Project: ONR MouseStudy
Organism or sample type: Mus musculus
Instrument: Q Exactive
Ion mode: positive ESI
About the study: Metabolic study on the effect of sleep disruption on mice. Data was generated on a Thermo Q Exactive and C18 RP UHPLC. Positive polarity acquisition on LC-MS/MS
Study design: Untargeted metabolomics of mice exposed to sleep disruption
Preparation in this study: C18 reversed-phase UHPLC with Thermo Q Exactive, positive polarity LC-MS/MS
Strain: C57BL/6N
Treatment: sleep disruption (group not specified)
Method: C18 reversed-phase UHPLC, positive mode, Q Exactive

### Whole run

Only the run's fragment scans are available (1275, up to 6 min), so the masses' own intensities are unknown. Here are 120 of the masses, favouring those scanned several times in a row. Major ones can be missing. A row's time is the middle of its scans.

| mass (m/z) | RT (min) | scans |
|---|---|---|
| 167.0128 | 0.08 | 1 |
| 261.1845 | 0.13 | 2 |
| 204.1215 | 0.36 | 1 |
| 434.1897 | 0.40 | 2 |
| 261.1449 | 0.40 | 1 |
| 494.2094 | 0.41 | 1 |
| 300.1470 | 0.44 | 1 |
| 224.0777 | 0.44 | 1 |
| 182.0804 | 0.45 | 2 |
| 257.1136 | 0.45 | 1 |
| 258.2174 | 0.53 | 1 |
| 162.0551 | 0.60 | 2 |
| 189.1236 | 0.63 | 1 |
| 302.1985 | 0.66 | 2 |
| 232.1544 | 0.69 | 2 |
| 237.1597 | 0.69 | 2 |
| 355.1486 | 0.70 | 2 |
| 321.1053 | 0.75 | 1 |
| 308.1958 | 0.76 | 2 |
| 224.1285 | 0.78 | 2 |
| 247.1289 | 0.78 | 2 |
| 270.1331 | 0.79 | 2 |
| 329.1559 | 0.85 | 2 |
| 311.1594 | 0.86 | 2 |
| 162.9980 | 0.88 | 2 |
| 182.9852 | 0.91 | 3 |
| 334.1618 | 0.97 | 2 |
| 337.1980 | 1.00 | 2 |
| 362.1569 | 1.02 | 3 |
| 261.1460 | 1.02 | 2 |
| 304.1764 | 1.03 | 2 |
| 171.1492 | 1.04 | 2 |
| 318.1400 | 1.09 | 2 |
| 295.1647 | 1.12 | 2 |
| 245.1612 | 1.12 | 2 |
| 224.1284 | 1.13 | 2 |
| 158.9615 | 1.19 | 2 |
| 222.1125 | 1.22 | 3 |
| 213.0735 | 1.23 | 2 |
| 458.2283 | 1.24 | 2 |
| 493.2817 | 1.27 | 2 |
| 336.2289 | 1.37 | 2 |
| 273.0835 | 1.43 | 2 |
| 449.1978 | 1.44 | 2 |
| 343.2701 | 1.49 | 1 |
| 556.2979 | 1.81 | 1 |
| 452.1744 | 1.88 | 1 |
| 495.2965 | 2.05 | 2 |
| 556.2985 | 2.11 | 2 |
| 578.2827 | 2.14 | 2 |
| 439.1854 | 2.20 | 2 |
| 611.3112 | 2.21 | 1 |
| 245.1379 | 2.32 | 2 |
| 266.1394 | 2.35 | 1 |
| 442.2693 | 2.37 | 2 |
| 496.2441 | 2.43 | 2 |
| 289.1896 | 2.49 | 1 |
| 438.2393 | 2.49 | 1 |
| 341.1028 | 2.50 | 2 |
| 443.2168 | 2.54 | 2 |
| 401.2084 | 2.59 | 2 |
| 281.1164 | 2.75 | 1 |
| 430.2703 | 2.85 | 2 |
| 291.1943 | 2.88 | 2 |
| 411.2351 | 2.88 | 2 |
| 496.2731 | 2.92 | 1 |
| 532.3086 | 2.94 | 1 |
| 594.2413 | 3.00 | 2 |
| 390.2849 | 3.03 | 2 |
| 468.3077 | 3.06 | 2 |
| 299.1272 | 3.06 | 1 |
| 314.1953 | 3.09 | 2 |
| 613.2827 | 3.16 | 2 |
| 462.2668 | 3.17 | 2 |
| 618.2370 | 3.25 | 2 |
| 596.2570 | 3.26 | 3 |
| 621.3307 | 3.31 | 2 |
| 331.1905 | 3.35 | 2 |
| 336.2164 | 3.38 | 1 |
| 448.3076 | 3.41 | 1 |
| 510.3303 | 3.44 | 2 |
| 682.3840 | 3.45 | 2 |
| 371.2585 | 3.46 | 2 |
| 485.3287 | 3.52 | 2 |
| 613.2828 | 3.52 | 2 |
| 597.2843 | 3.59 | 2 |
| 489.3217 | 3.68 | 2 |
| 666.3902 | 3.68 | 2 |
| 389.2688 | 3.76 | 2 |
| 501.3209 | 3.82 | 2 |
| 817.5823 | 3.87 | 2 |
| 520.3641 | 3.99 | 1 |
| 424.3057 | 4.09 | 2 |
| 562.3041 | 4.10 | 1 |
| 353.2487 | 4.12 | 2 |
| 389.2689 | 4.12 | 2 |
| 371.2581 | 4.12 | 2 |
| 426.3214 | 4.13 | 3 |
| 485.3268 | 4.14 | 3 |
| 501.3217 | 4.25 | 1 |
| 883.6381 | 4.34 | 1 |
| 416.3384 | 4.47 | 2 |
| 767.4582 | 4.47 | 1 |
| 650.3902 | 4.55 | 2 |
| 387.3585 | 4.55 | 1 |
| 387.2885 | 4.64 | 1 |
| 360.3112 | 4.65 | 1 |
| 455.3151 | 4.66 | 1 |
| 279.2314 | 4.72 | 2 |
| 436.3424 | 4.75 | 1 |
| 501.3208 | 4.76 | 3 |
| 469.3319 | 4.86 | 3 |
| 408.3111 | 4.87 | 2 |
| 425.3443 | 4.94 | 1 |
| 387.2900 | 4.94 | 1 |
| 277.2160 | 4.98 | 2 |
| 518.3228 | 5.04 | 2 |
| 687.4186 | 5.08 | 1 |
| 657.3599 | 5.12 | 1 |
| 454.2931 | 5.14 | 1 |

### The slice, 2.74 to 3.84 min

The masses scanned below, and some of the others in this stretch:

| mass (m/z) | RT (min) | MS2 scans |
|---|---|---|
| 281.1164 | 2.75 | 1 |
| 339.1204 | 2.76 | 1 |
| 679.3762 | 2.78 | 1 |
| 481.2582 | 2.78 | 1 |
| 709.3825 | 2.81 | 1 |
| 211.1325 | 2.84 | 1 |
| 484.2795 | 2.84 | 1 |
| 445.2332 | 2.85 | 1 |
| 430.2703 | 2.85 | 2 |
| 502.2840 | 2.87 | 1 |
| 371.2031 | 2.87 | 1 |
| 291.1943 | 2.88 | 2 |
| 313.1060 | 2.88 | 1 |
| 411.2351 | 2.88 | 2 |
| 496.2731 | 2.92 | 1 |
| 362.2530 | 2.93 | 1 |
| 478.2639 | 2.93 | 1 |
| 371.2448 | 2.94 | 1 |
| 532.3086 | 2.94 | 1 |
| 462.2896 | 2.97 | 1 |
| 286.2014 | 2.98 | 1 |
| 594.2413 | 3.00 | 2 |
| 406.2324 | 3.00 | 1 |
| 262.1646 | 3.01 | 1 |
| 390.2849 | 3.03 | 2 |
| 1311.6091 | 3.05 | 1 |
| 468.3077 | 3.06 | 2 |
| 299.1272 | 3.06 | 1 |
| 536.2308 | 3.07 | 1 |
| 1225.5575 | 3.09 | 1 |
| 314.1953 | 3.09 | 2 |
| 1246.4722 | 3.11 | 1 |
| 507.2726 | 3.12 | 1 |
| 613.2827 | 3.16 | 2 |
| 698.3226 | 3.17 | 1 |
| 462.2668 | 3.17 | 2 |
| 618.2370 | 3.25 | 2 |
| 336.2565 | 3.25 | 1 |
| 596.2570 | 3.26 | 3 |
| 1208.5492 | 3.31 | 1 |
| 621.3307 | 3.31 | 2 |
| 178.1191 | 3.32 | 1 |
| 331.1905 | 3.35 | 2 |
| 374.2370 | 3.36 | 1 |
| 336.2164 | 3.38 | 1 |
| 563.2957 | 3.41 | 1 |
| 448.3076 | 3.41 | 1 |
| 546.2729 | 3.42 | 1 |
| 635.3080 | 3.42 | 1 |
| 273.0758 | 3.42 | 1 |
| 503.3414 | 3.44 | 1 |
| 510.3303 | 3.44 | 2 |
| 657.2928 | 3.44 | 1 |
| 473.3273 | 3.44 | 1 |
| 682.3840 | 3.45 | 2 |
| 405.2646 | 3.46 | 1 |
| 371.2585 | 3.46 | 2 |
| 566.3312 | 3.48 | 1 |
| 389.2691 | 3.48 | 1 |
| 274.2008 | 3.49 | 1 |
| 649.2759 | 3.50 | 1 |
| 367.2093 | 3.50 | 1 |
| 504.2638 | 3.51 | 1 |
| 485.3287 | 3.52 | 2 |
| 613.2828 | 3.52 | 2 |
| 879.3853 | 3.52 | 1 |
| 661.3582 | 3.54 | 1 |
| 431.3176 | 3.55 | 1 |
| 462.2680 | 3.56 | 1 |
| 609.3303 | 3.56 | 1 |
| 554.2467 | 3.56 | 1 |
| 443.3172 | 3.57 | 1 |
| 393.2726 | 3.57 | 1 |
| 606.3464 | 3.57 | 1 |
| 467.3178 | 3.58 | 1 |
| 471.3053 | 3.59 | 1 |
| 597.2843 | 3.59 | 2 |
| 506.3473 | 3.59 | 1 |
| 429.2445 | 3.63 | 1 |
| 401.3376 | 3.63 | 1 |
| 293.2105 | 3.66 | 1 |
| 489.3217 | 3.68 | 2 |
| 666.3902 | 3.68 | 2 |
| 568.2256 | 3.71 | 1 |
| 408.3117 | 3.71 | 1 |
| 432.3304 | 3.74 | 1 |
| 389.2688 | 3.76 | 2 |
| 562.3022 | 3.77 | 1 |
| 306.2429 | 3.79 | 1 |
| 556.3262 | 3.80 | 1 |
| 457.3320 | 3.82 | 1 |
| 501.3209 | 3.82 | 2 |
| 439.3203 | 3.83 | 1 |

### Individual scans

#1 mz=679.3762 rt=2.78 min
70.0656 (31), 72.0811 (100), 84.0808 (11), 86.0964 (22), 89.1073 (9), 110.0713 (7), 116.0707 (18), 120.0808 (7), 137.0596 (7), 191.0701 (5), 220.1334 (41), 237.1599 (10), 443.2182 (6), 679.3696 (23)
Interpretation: Fragments with one fitting formula: 120.0808 C8H10N+, 116.0707 C5H10NO2+, 89.1073 C4H13N2+, 86.0964 C5H12N+, 84.0808 C5H10N+, 72.0811 C4H10N+, 70.0656 C4H8N+. Possible markers: 86.0964 (leucine or isoleucine immonium), 70.0656 (proline immonium). Formula: undetermined. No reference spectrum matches.

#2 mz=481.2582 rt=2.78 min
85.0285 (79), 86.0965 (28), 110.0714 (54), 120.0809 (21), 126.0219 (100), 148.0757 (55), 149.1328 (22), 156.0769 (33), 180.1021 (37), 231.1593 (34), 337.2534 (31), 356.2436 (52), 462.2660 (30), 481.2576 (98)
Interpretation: Ion C21H41N2O8S+, likely [M+H]+ of C21H40N2O8S; structure open. (p = 0.85).
Peak formulas, by exact mass: 85.0285: C4H5O2+; 86.0965: C5H12N+; 120.0809: C8H10N+; 126.0219: C2H8NO3S+; 148.0757: C9H10NO+; 149.1328: C11H17+; 180.1021: C10H14NO2+; 231.1593: C12H23O4+; 337.2534: C16H37N2O3S+; 356.2436: C19H34NO5+; 481.2576: C21H41N2O8S+ precursor
Candidates for C21H40N2O8S [M+H]+, with the chance of each: C[N+](C)(C)CC(CC(=O)[O-])OC(=O)CCCCCCCCCCC(=O)NCCS(=O)(=O)O (in silico): 21%; none of these: 79%

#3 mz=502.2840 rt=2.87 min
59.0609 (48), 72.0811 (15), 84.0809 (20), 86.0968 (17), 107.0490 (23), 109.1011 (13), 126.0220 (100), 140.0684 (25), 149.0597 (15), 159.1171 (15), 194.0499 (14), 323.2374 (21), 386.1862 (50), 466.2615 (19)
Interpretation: Ion C25H44NO7S+, likely [M+H]+ of C25H43NO7S; structure open. (p = 0.75).
Peak formulas, by exact mass: 72.0811: C4H10N+; 84.0809: C5H10N+; 86.0968: C5H12N+; 107.0490: C7H7O+; 109.1011: C8H13+; 126.0220: C2H8NO3S+; 149.0597: C9H9O2+; 159.1171: C12H15+; 323.2374: C23H31O+; 466.2615: C25H40NO5S+ (2 H2O lost)
Candidates for C25H43NO7S [M+H]+, with the chance of each: CC(CC(=O)NCCS(=O)(=O)O)C1CCC2C3C(O)C(O)C4CC(O)CCC4(C)C3CCC12C (in silico): 10%; none of these: 90%

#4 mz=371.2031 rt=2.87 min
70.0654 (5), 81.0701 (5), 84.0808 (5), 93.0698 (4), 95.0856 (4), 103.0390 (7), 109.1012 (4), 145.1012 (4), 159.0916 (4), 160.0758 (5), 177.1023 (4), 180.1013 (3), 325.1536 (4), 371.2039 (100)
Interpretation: Fragments with one fitting formula: 159.0916 C10H11N2+, 145.1012 C11H13+, 109.1012 C8H13+, 103.0390 C4H7O3+, 95.0856 C7H11+, 93.0698 C7H9+, 84.0808 C5H10N+, 81.0701 C6H9+, 70.0654 C4H8N+. Possible markers: 159.0916 (tryptophan immonium), 84.0808 (lysine or pipecolate immonium), 70.0654 (proline immonium). Candidate ion formulas, none certain: C14H31N2O9+, score 0.24. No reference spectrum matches.

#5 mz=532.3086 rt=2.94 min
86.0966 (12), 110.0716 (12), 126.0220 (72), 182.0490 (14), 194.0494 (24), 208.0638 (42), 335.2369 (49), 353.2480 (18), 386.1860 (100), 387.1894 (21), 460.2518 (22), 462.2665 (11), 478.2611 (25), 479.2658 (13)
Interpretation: Fragments with one fitting formula: 86.0966 C5H12N+. Formula: undetermined. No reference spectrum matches.

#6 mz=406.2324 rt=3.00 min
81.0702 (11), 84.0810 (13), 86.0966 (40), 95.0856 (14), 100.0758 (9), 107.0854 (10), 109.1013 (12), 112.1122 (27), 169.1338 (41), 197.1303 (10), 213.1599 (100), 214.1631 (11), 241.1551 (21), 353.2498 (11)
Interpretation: Ion C21H32N3O5+, likely [M+H]+ of C21H31N3O5; structure open. (p = 0.76).
Peak formulas, by exact mass: 81.0702: C6H9+; 84.0810: C5H10N+; 86.0966: C5H12N+; 95.0856: C7H11+; 100.0758: C5H10NO+; 107.0854: C8H11+; 109.1013: C8H13+; 112.1122: C7H14N+; 169.1338: C9H17N2O+; 213.1599: C11H21N2O2+; 241.1551: C12H21N2O3+

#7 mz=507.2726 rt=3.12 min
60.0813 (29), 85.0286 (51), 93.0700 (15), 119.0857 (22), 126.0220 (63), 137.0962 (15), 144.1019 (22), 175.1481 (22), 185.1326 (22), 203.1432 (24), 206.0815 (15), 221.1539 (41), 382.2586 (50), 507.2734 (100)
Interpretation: Ion C23H43N2O8S+, likely [M+H]+ of C23H42N2O8S; structure open. (p = 0.77).
Peak formulas, by exact mass: 60.0813: C3H10N+; 85.0286: C4H5O2+; 93.0700: C7H9+; 119.0857: C9H11+; 126.0220: C2H8NO3S+; 137.0962: C9H13O+; 144.1019: C7H14NO2+; 175.1481: C13H19+; 185.1326: C14H17+; 203.1432: C14H19O+; 206.0815: C11H12NO3+; 221.1539: C14H21O2+; 382.2586: C21H36NO5+; 507.2734: C23H43N2O8S+ precursor
Candidates for C23H42N2O8S [M+H]+, with the chance of each: C[N+](C)(C)CC(CC(=O)[O-])OC(=O)CCCCCCCC=CCCCC(=O)NCCS(=O)(=O)O (in silico): 11%; none of these: 89%

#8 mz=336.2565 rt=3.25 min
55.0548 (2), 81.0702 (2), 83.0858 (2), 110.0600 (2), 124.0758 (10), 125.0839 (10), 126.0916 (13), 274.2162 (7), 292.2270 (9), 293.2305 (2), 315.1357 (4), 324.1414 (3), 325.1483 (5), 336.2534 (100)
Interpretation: Fragments with one fitting formula: 83.0858 C6H11+, 81.0702 C6H9+, 55.0548 C4H7+. Formula: undetermined. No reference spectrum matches.

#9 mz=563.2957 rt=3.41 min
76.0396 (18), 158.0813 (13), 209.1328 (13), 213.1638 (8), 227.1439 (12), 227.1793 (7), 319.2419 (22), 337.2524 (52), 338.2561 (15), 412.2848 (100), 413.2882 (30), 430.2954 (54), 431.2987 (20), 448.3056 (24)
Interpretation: Tentatively CC(CCC(=O)NCC(=O)O)C1CCC2C3C(O)CC4CC(OS(=O)(=O)O)CCC4(C)C3CC(O)C12C or a related isomer (C26H43NO9S, [M+NH4]+). (p = 0.52). Likely class: Steroids and steroid derivatives.
Peak formulas, by exact mass: 76.0396: C2H6NO2+; 158.0813: C7H12NO3+; 213.1638: C16H21+; 227.1439: C16H19O+; 227.1793: C17H23+; 412.2848: C23H40O6+•
Candidates for C26H43NO9S [M+NH4]+, with the chance of each: CC(CCC(=O)NCC(=O)O)C1CCC2C3C(O)CC4CC(OS(=O)(=O)O)CCC4(C)C3CC(O)C12C: 27%; CC(CCC(=O)NCC(=O)O)C1CCC2C3C(OS(=O)(=O)O)CC4CC(O)CCC4(C)C3CC(O)C12C: 8%; none of these: 65%

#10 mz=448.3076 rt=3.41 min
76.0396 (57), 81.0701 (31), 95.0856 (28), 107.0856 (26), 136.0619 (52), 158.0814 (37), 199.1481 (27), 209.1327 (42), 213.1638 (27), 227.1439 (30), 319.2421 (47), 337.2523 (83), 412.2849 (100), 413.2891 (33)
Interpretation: Ion formula probably C26H42NO5+. This scan alone may not settle the call. (p = 0.81).
Peak formulas, by exact mass: 76.0396: C2H6NO2+; 81.0701: C6H9+; 95.0856: C7H11+; 107.0856: C8H11+; 158.0814: C7H12NO3+; 199.1481: C15H19+; 209.1327: C16H17+; 213.1638: C16H21+; 227.1439: C16H19O+; 319.2421: C24H31+; 337.2523: C24H33O+; 412.2849: C26H38NO3+ (2 H2O lost)

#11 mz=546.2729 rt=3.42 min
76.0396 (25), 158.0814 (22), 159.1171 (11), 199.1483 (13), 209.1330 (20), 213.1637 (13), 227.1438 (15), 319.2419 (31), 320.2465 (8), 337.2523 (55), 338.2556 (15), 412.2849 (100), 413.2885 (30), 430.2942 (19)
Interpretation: Appears at about the same time as scan 9, and the two masses fit one molecule, C26H43NO9S, as [M+NH4]+ there and [M+H]+ here. Tentatively CC(CCC(=O)NCC(=O)O)C1CCC2C3C(O)CC4CC(OS(=O)(=O)O)CCC4(C)C3CC(O)C12C or a related isomer (C26H43NO9S, [M+H]+). (p = 0.52). Likely class: Steroids and steroid derivatives.
Peak formulas, by exact mass: 76.0396: C2H6NO2+; 158.0814: C7H12NO3+; 159.1171: C12H15+; 199.1483: C15H19+; 209.1330: C16H17+; 213.1637: C16H21+; 227.1438: C16H19O+; 319.2419: C24H31+; 337.2523: C24H33O+; 412.2849: C23H40O6+•
Candidates for C26H43NO9S [M+H]+, with the chance of each: CC(CCC(=O)NCC(=O)O)C1CCC2C3C(O)CC4CC(OS(=O)(=O)O)CCC4(C)C3CC(O)C12C: 20%; CC(CCC(=O)NCC(=O)O)C1CCC2C3C(OS(=O)(=O)O)CC4CC(O)CCC4(C)C3CC(O)C12C: 6%; none of these: 74%

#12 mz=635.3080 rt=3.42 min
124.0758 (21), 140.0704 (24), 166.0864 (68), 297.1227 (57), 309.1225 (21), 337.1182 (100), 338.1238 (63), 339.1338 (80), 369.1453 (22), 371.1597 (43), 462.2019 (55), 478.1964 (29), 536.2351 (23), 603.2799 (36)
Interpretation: Ion C34H43N4O8+, likely [M+H]+ of C34H42N4O8; structure open. (p = 0.89). Likely class: Tetrapyrroles and derivatives.
Peak formulas, by exact mass: 124.0758: C7H10NO+; 140.0704: C7H10NO2+; 166.0864: C9H12NO2+; 297.1227: C17H17N2O3+; 309.1225: C18H17N2O3+; 337.1182: C19H17N2O4+; 338.1238: C16H20NO7+; 339.1338: C19H19N2O4+; 369.1453: C20H21N2O5+; 371.1597: C20H23N2O5+; 462.2019: C26H28N3O5+; 478.1964: C26H28N3O6+; 603.2799: C33H39N4O7+ (CH4O lost)
Candidates for C34H42N4O8 [M+H]+, with the chance of each: CCC1=C(C)C(Cc2[nH]c(C3c4[nH]c(CC5NC(=O)C(C)=C5CCO)c(C)c4C(=O)C3C(=O)OC)c(CCC(=O)O)c2C)NC1=O (in silico): 12%; none of these: 88%

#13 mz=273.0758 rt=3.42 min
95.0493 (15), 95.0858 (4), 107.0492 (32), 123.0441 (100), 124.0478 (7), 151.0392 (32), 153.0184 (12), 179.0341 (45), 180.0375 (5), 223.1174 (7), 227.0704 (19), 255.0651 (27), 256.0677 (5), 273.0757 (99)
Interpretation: Tentatively BIDD:ER0071, O=C1c2c(O)cc(O)cc2OCC1c1ccc(O)cc1 (C15H12O5, [M+H]+). (p = 0.52). Likely class: Isoflavonoids.
Peak formulas, by exact mass: 95.0493: C6H7O+; 107.0492: C7H7O+; 123.0441: C7H7O2+; 151.0392: C8H7O3+; 153.0184: C7H5O4+; 179.0341: C9H7O4+ (C6H6O lost); 227.0704: C14H11O3+ (CH2O2 lost); 255.0651: C15H11O4+ (H2O lost); 273.0757: C15H13O5+ precursor
Candidates for C15H12O5 [M+H]+, with the chance of each: BIDD:ER0071, O=C1c2c(O)cc(O)cc2OCC1c1ccc(O)cc1: 52%; 6-Hydroxydihydrodaidzein, O=C1c2cc(O)c(O)cc2OCC1c1ccc(O)cc1: 18%; 8-Hydroxydihydrodaidzein, O=C1c2ccc(O)c(O)c2OCC1c1ccc(O)cc1: 5%; 7,8-dihydroxy-3-(4-hydroxyphenyl)-3,4-dihydrochromen-2-one, O=C1Oc2c(ccc(O)c2O)CC1c1ccc(O)cc1: 4%; none of these: 21%

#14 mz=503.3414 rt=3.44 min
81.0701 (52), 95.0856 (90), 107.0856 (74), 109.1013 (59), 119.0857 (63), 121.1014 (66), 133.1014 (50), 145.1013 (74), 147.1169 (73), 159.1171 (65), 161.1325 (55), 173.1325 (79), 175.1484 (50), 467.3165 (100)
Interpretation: Tentatively ilexgeninA, CC1CCC2(C(=O)O)CCC3(C)C(=CCC4C5(C)CCC(O)C(C)(C(=O)O)C5CCC43C)C2C1(C)O or a related isomer (C30H46O6, [M+H]+). (p = 0.54). Likely class: Prenol lipids.
Peak formulas, by exact mass: 81.0701: C6H9+; 95.0856: C7H11+; 107.0856: C8H11+; 109.1013: C8H13+; 119.0857: C9H11+; 145.1013: C11H13+; 147.1169: C11H15+; 159.1171: C12H15+; 161.1325: C12H17+; 173.1325: C13H17+; 175.1484: C13H19+; 467.3165: C30H43O4+ (2 H2O lost)

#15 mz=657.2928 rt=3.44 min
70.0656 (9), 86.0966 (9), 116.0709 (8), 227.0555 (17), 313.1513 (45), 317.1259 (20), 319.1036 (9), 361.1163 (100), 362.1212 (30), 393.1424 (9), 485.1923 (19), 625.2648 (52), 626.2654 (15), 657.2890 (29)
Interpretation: Comes out with scan 12, and the two masses fit one molecule, C34H42N4O8, as [M+H]+ there and [M+Na]+ here. The ion is then C34H42N4NaO8+.
Peak formulas, by exact mass: 70.0656: C4H8N+; 86.0966: C5H12N+; 116.0709: C5H10NO2+; 625.2648: C33H38N4NaO7+ (CH4O lost); 657.2890: C34H42N4NaO8+ precursor
Candidates for C34H42N4O8 [M+Na]+, with the chance of each: CCC1=C(C)C(Cc2[nH]c(C3c4[nH]c(CC5NC(=O)C(C)=C5CCO)c(C)c4C(=O)C3C(=O)OC)c(CCC(=O)O)c2C)NC1=O (in silico): 16%; none of these: 84%

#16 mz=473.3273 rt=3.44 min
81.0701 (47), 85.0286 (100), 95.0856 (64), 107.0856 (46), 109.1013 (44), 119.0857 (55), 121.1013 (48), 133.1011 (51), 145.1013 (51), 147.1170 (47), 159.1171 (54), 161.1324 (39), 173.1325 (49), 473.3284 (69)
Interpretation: The ion is C29H45O5+. This scan alone may not settle the call. (p = 0.95).
Peak formulas, by exact mass: 81.0701: C6H9+; 85.0286: C4H5O2+; 95.0856: C7H11+; 107.0856: C8H11+; 109.1013: C8H13+; 119.0857: C9H11+; 145.1013: C11H13+; 147.1170: C11H15+; 159.1171: C12H15+; 161.1324: C12H17+; 173.1325: C13H17+; 473.3284: C29H45O5+ precursor

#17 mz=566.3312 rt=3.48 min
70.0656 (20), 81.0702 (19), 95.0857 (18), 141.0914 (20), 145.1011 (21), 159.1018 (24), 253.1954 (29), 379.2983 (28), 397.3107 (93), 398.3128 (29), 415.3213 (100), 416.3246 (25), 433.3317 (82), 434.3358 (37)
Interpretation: Ion C27H52NO9S+, likely [M+NH4]+ of C27H48O9S; structure open. (p = 0.81). Likely class: Steroids and steroid derivatives. This scan alone may not settle the call.
Peak formulas, by exact mass: 81.0702: C6H9+; 95.0857: C7H11+; 141.0914: C8H13O2+; 145.1011: C11H13+; 159.1018: C8H15O3+; 253.1954: C19H25+
Candidates for C27H48O9S [M+NH4]+, with the chance of each: 5beta-scymnol sulfate, CC(CCC(O)C(CO)COS(=O)(=O)O)C1CCC2C3C(O)CC4CC(O)CCC4(C)C3CC(O)C12C: 38%; CC(CO)C(CCC(C)C1CCC2C3C(O)CC4CC(O)C(O)CC4(C)C3CC(O)C12C)OS(=O)(=O)O: 5%; none of these: 57%

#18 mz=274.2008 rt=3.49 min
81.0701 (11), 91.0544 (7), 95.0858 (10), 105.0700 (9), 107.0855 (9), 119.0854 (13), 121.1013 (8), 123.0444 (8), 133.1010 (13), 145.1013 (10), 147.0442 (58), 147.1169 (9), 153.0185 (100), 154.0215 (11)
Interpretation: Ion C14H28NO4+, likely [M+NH4]+ of C14H24O4; structure open.

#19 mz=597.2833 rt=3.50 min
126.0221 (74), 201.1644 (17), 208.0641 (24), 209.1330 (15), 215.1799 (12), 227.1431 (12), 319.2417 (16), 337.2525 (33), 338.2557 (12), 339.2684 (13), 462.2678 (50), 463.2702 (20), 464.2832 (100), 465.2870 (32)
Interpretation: Tentatively Taurochenodeoxycholic acid 3-sulfate, CC(CCC(=O)NCCS(=O)(=O)O)C1CCC2C3C(O)CC4CC(OS(=O)(=O)O)CCC4(C)C3CCC12C or a related isomer (C26H45NO9S2, [M+NH4]+). (p = 0.58).
Peak formulas, by exact mass: 126.0221: C2H8NO3S+; 201.1644: C15H21+; 208.0641: C7H14NO4S+; 215.1799: C16H23+; 227.1431: C16H19O+; 339.2684: C24H35O+; 464.2832: C22H42NO9+
Candidates for C26H45NO9S2 [M+NH4]+, with the chance of each: Taurochenodeoxycholic acid 3-sulfate, CC(CCC(=O)NCCS(=O)(=O)O)C1CCC2C3C(O)CC4CC(OS(=O)(=O)O)CCC4(C)C3CCC12C: 18%; Taurochenodeoxycholic acid 7-sulfate, CC(CCC(=O)NCCS(=O)(=O)O)C1CCC2C3C(OS(=O)(=O)O)CC4CC(O)CCC4(C)C3CCC12C: 4%; none of these: 78%

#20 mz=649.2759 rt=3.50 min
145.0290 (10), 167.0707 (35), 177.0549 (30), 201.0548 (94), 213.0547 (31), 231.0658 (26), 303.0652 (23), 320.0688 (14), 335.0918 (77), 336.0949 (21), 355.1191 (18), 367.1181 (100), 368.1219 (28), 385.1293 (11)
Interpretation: Ion C35H41N2O10+, likely [M+H]+ of C35H40N2O10; structure open. (p = 0.85).
Peak formulas, by exact mass: 145.0290: C9H5O2+; 167.0707: C9H11O3+; 177.0549: C10H9O3+; 201.0548: C12H9O3+; 213.0547: C13H9O3+; 231.0658: C13H11O4+; 303.0652: C19H11O4+; 335.0918: C20H15O5+; 355.1191: C20H19O6+; 367.1181: C21H19O6+; 385.1293: C21H21O7+
Candidates for C35H40N2O10 [M+H]+, with the chance of each: COc1cc(C=CC(=O)NCCCCNC(=O)C=Cc2cc(OC)c3c(c2)C(CO)C(c2cc(OC)c(O)c(OC)c2)O3)ccc1O (in silico): 10%; none of these: 90%

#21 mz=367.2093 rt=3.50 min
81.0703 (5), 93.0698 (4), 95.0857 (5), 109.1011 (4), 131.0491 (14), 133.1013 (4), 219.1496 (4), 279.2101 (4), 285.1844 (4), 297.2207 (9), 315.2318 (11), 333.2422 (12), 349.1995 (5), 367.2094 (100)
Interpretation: Mass differences fit H2O to 349.1995. Fragments with one fitting formula: 109.1011 C8H13+, 95.0857 C7H11+, 93.0698 C7H9+, 81.0703 C6H9+. Formula: undetermined. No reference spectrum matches.

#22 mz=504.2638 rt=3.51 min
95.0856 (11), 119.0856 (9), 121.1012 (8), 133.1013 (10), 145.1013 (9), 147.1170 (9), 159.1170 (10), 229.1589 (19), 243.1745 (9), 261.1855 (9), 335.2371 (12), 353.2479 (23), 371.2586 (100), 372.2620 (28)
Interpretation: The ion is C24H42NO8S+.

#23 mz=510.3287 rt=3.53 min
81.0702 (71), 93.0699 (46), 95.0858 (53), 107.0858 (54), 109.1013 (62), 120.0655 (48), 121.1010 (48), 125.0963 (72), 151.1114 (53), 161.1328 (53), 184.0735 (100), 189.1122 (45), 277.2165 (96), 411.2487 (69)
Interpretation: Fragments with one fitting formula: 161.1328 C12H17+, 120.0655 C4H10NO3+, 109.1013 C8H13+, 107.0858 C8H11+, 95.0858 C7H11+, 93.0699 C7H9+, 81.0702 C6H9+. Formula: undetermined. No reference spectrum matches.

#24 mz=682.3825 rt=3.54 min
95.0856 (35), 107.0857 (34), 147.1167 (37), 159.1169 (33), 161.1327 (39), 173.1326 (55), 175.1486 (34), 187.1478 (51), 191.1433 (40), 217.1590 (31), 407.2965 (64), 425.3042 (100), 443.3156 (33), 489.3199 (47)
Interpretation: Ion formula probably C35H56NO12+. (p = 0.74).
Peak formulas, by exact mass: 95.0856: C7H11+; 107.0857: C8H11+; 147.1167: C11H15+; 159.1169: C12H15+; 161.1327: C12H17+; 173.1326: C13H17+; 175.1486: C13H19+; 187.1478: C14H19+; 191.1433: C13H19O+; 217.1590: C15H21O+; 407.2965: C28H39O2+; 425.3042: C28H41O3+; 443.3156: C28H43O4+; 489.3199: C29H45O6+

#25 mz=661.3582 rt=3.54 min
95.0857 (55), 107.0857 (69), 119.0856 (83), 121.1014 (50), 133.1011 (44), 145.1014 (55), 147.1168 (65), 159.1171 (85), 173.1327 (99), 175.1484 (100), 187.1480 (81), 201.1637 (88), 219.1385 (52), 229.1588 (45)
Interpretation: Fragments with one fitting formula: 173.1327 C13H17+, 159.1171 C12H15+, 147.1168 C11H15+, 145.1014 C11H13+, 119.0856 C9H11+, 107.0857 C8H11+, 95.0857 C7H11+. Formula: undetermined. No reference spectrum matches.

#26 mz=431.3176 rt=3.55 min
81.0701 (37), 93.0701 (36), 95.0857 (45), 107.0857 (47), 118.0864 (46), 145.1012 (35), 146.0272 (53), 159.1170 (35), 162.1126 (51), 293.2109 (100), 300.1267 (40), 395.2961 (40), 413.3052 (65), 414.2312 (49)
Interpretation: Ion C27H43O4+, likely [M+H]+ of C27H42O4; structure open. (p = 0.82).
Peak formulas, by exact mass: 81.0701: C6H9+; 93.0701: C7H9+; 95.0857: C7H11+; 107.0857: C8H11+; 145.1012: C11H13+; 159.1170: C12H15+; 293.2109: C18H29O3+; 395.2961: C27H39O2+ (2 H2O lost); 413.3052: C27H41O3+ (H2O lost)

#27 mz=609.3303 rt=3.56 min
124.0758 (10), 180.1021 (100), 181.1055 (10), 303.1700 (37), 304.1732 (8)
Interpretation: Ion formula probably C33H45N4O7+. (p = 0.87). Likely class: Tetrapyrroles and derivatives.
Peak formulas, by exact mass: 124.0758: C7H10NO+; 180.1021: C10H14NO2+; 303.1700: C17H23N2O3+

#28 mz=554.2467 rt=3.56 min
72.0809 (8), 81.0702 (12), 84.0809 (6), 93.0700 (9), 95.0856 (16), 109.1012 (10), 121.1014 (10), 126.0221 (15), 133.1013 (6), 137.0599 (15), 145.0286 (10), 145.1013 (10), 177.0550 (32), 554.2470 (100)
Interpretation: Fragments with one fitting formula: 145.1013 C11H13+, 109.1012 C8H13+, 95.0856 C7H11+, 93.0700 C7H9+, 84.0809 C5H10N+, 81.0702 C6H9+, 72.0809 C4H10N+. Possible markers: 84.0809 (lysine or pipecolate immonium). Formula: undetermined. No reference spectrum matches.

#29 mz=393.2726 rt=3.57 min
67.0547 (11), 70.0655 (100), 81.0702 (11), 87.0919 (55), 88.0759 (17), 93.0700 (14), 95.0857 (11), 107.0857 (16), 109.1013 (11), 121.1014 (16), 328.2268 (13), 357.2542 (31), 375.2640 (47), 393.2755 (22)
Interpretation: Ion C22H37N2O4+, likely [M+H]+ of C22H36N2O4; structure open. (p = 0.83).
Peak formulas, by exact mass: 67.0547: C5H7+; 70.0655: C4H8N+; 81.0702: C6H9+; 87.0919: C4H11N2+; 88.0759: C4H10NO+; 93.0700: C7H9+; 95.0857: C7H11+; 107.0857: C8H11+; 109.1013: C8H13+; 328.2268: C21H30NO2+; 357.2542: C22H33N2O2+ (2 H2O lost); 375.2640: C22H35N2O3+ (H2O lost); 393.2755: C22H37N2O4+ precursor

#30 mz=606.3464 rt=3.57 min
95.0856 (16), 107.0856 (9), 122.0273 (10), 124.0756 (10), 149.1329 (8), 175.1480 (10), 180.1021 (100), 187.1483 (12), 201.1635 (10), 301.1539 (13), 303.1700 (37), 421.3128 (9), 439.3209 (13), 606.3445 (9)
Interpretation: Fragments with one fitting formula: 149.1329 C11H17+, 107.0856 C8H11+, 95.0856 C7H11+. Formula: undetermined. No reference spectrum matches.

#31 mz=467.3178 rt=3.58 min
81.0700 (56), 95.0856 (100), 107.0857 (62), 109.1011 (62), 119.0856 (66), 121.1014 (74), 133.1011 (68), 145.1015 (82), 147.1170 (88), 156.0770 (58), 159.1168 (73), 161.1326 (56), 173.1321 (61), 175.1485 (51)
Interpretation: Fragments with one fitting formula: 161.1326 C12H17+, 159.1168 C12H15+, 147.1170 C11H15+, 145.1015 C11H13+, 119.0856 C9H11+, 109.1011 C8H13+, 107.0857 C8H11+, 95.0856 C7H11+, 81.0700 C6H9+. Formula: undetermined. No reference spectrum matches.

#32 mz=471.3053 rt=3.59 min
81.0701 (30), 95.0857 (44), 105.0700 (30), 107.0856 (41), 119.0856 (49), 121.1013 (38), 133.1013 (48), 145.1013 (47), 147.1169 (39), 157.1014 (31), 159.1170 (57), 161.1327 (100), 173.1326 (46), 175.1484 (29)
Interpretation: Ion formula probably C27H44NaO5+. This spectrum alone may not be enough to confirm it. (p = 0.51).
Peak formulas, by exact mass: 81.0701: C6H9+; 95.0857: C7H11+; 105.0700: C8H9+; 107.0856: C8H11+; 119.0856: C9H11+; 145.1013: C11H13+; 147.1169: C11H15+; 157.1014: C12H13+; 159.1170: C12H15+; 161.1327: C12H17+; 173.1326: C13H17+; 175.1484: C13H19+

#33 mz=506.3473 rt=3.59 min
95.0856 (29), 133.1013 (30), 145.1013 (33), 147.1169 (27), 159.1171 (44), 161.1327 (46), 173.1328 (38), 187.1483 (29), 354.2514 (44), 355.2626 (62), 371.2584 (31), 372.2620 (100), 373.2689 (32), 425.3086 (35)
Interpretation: Ion C29H48NO6+, likely [M+NH4]+ of C29H44O6; structure open. This scan alone may not settle the call. (p = 0.82).
Peak formulas, by exact mass: 95.0856: C7H11+; 145.1013: C11H13+; 147.1169: C11H15+; 159.1171: C12H15+; 161.1327: C12H17+; 173.1328: C13H17+; 187.1483: C14H19+; 355.2626: C24H35O2+; 371.2584: C24H35O3+

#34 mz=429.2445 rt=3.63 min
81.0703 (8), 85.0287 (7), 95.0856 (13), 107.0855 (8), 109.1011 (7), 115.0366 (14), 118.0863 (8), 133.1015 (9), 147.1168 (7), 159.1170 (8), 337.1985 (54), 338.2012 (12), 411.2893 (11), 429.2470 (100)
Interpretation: Fragments with one fitting formula: 159.1170 C12H15+, 147.1168 C11H15+, 118.0863 C5H12NO2+, 109.1011 C8H13+, 107.0855 C8H11+, 95.0856 C7H11+, 85.0287 C4H5O2+, 81.0703 C6H9+. Formula: undetermined. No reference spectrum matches.

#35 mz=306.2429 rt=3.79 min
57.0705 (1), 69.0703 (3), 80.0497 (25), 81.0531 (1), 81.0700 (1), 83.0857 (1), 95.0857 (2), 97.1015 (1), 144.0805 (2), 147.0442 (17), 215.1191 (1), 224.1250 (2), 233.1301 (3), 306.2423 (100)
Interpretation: Ion formula probably C19H32NO2+. (p = 0.69).
Peak formulas, by exact mass: 57.0705: C4H9+; 69.0703: C5H9+; 80.0497: C5H6N+; 81.0700: C6H9+; 83.0857: C6H11+; 95.0857: C7H11+; 97.1015: C7H13+; 144.0805: C10H10N+; 147.0442: C9H7O2+; 306.2423: C19H32NO2+ precursor
Candidates for C19H32NO2 [M]+, with the chance of each: 14-pyridin-1-ium-1-yltetradecanoic acid, O=C(O)CCCCCCCCCCCCC[n+]1ccccc1: 46%; none of these: 54%

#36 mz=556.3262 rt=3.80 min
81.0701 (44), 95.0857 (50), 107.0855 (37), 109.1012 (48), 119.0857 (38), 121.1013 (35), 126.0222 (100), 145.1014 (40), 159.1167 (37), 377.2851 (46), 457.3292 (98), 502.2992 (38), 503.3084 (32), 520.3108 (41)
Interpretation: Ion C29H50NO7S+, likely [M+H]+ of C29H49NO7S; structure open. (p = 0.81). Likely class: Steroids and steroid derivatives.
Peak formulas, by exact mass: 81.0701: C6H9+; 95.0857: C7H11+; 107.0855: C8H11+; 109.1012: C8H13+; 119.0857: C9H11+; 126.0222: C2H8NO3S+; 145.1014: C11H13+; 159.1167: C12H15+; 457.3292: C29H45O4+; 502.2992: C29H44NO4S+ (3 H2O lost); 503.3084: C29H45NO4S+•; 520.3108: C29H46NO5S+ (2 H2O lost)

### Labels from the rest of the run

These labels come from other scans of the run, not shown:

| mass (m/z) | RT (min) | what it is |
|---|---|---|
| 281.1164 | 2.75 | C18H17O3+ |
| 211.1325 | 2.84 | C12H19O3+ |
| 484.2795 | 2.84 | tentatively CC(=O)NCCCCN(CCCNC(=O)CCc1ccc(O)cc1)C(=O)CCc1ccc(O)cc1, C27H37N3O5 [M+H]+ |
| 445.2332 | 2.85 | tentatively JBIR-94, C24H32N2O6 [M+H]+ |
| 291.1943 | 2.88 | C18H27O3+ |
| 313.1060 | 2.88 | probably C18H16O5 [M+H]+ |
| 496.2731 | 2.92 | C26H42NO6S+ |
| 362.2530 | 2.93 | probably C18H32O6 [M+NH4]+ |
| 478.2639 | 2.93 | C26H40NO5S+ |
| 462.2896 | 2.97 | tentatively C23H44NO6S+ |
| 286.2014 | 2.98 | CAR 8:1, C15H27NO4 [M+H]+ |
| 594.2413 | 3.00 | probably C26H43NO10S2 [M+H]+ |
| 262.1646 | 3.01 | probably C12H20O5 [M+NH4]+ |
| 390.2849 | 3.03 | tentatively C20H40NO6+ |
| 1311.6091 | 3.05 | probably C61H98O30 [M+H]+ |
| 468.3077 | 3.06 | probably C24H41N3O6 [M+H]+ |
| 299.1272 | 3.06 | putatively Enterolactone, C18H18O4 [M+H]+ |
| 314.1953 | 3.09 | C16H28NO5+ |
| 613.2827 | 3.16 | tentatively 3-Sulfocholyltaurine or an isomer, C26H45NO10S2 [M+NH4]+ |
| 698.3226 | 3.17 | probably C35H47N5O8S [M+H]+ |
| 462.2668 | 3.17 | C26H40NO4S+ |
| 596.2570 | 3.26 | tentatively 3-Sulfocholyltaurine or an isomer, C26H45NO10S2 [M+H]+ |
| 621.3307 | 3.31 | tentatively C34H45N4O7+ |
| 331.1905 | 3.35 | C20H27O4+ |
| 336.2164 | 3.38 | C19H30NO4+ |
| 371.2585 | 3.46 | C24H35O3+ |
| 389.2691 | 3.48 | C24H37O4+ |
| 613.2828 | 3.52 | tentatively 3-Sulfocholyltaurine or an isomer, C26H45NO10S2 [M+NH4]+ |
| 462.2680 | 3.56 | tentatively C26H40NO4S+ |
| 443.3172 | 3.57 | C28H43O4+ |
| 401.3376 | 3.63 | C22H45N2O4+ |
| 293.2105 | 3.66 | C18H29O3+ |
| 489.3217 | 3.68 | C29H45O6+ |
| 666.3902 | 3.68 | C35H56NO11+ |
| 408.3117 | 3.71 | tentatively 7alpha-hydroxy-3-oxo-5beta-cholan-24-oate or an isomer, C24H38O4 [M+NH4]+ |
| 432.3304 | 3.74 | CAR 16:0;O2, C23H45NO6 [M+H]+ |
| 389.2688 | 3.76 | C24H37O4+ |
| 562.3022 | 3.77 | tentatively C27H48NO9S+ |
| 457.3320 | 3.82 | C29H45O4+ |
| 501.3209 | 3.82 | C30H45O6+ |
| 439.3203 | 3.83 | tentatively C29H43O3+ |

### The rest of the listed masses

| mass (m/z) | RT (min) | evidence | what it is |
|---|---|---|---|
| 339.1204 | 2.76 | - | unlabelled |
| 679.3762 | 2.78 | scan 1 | unlabelled |
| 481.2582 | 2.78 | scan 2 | probably C21H40N2O8S [M+H]+ |
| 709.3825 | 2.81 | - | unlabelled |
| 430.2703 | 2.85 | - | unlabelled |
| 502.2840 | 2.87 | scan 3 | probably C25H43NO7S [M+H]+ |
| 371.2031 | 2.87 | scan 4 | unlabelled |
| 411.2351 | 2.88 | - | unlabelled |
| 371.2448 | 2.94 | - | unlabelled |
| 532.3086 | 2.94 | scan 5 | unlabelled |
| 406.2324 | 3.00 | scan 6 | probably C21H31N3O5 [M+H]+ |
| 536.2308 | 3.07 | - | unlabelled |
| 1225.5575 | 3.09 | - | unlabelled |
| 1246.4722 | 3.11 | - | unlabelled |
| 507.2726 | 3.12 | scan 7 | probably C23H42N2O8S [M+H]+ |
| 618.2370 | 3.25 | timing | probably [M+Na]+ of the molecule that gives 596.2570 (tentatively 3-Sulfocholyltaurine or an isomer) |
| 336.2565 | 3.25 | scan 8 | unlabelled |
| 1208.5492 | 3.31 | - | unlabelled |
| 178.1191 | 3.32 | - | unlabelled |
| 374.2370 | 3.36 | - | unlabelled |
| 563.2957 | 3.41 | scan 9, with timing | probably [M+NH4]+ of the molecule that gives 546.2729 (C26H43NO9S) |
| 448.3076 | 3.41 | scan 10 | tentatively C26H42NO5+ |
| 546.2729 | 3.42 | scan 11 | tentatively CC(CCC(=O)NCC(=O)O)C1CCC2C3C(O)CC4CC(OS(=O)(=O)O)CCC4(C)C3CC(O)C12C or an isomer, C26H43NO9S [M+H]+ |
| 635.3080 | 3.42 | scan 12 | probably C34H42N4O8 [M+H]+ |
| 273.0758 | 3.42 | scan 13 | tentatively BIDD:ER0071, C15H12O5 [M+H]+ |
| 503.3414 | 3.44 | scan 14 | tentatively ilexgeninA or an isomer, C30H46O6 [M+H]+ |
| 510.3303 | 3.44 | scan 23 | unlabelled |
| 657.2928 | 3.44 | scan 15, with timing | probably [M+Na]+ of the molecule that gives 635.3080 (C34H42N4O8) |
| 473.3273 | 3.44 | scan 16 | probably C29H45O5+ |
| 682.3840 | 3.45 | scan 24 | tentatively C35H56NO12+ |
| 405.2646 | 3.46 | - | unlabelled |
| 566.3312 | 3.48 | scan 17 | probably C27H48O9S [M+NH4]+ |
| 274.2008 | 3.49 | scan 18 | probably C14H24O4 [M+NH4]+ |
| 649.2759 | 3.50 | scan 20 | probably C35H40N2O10 [M+H]+ |
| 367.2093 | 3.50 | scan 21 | unlabelled |
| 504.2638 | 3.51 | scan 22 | probably C24H42NO8S+ |
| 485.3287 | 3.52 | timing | probably [M+H-H2O]+ of the molecule that gives 503.3414 (tentatively ilexgeninA or an isomer) |
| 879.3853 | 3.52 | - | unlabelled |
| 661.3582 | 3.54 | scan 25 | unlabelled |
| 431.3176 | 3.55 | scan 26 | probably C27H42O4 [M+H]+ |
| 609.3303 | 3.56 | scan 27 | tentatively C33H45N4O7+ |
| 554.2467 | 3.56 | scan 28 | unlabelled |
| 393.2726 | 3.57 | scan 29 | probably C22H36N2O4 [M+H]+ |
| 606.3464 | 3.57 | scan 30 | unlabelled |
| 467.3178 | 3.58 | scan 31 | unlabelled |
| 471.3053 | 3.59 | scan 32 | tentatively C27H44NaO5+ |
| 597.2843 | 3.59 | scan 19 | tentatively Taurochenodeoxycholic acid 3-sulfate or an isomer, C26H45NO9S2 [M+NH4]+ |
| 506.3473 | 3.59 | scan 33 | probably C29H44O6 [M+NH4]+ |
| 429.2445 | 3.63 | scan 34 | unlabelled |
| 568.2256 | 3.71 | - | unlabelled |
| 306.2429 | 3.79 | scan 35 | tentatively C19H32NO2+ |
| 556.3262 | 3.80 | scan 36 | probably C29H49NO7S [M+H]+ |

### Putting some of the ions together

- At 3.26 min, 2 masses probably come from one molecule, tentatively 3-Sulfocholyltaurine or an isomer (C26H45NO10S2): 596.2570 [M+H]+ and 618.2370 [M+Na]+.
- At 3.42 min, 2 masses probably come from one molecule, tentatively CC(CCC(=O)NCC(=O)O)C1CCC2C3C(O)CC4CC(OS(=O)(=O)O)CCC4(C)C3CC(O)C12C or an isomer (C26H43NO9S): 546.2729 [M+H]+ and 563.2957 [M+NH4]+.
- At 3.42 min, 2 masses probably come from one molecule, C34H42N4O8: 635.3080 [M+H]+ and 657.2928 [M+Na]+.
- At 3.44 min, 2 masses probably come from one molecule, tentatively ilexgeninA or an isomer (C30H46O6): 503.3414 [M+H]+ and 485.3287 [M+H-H2O]+.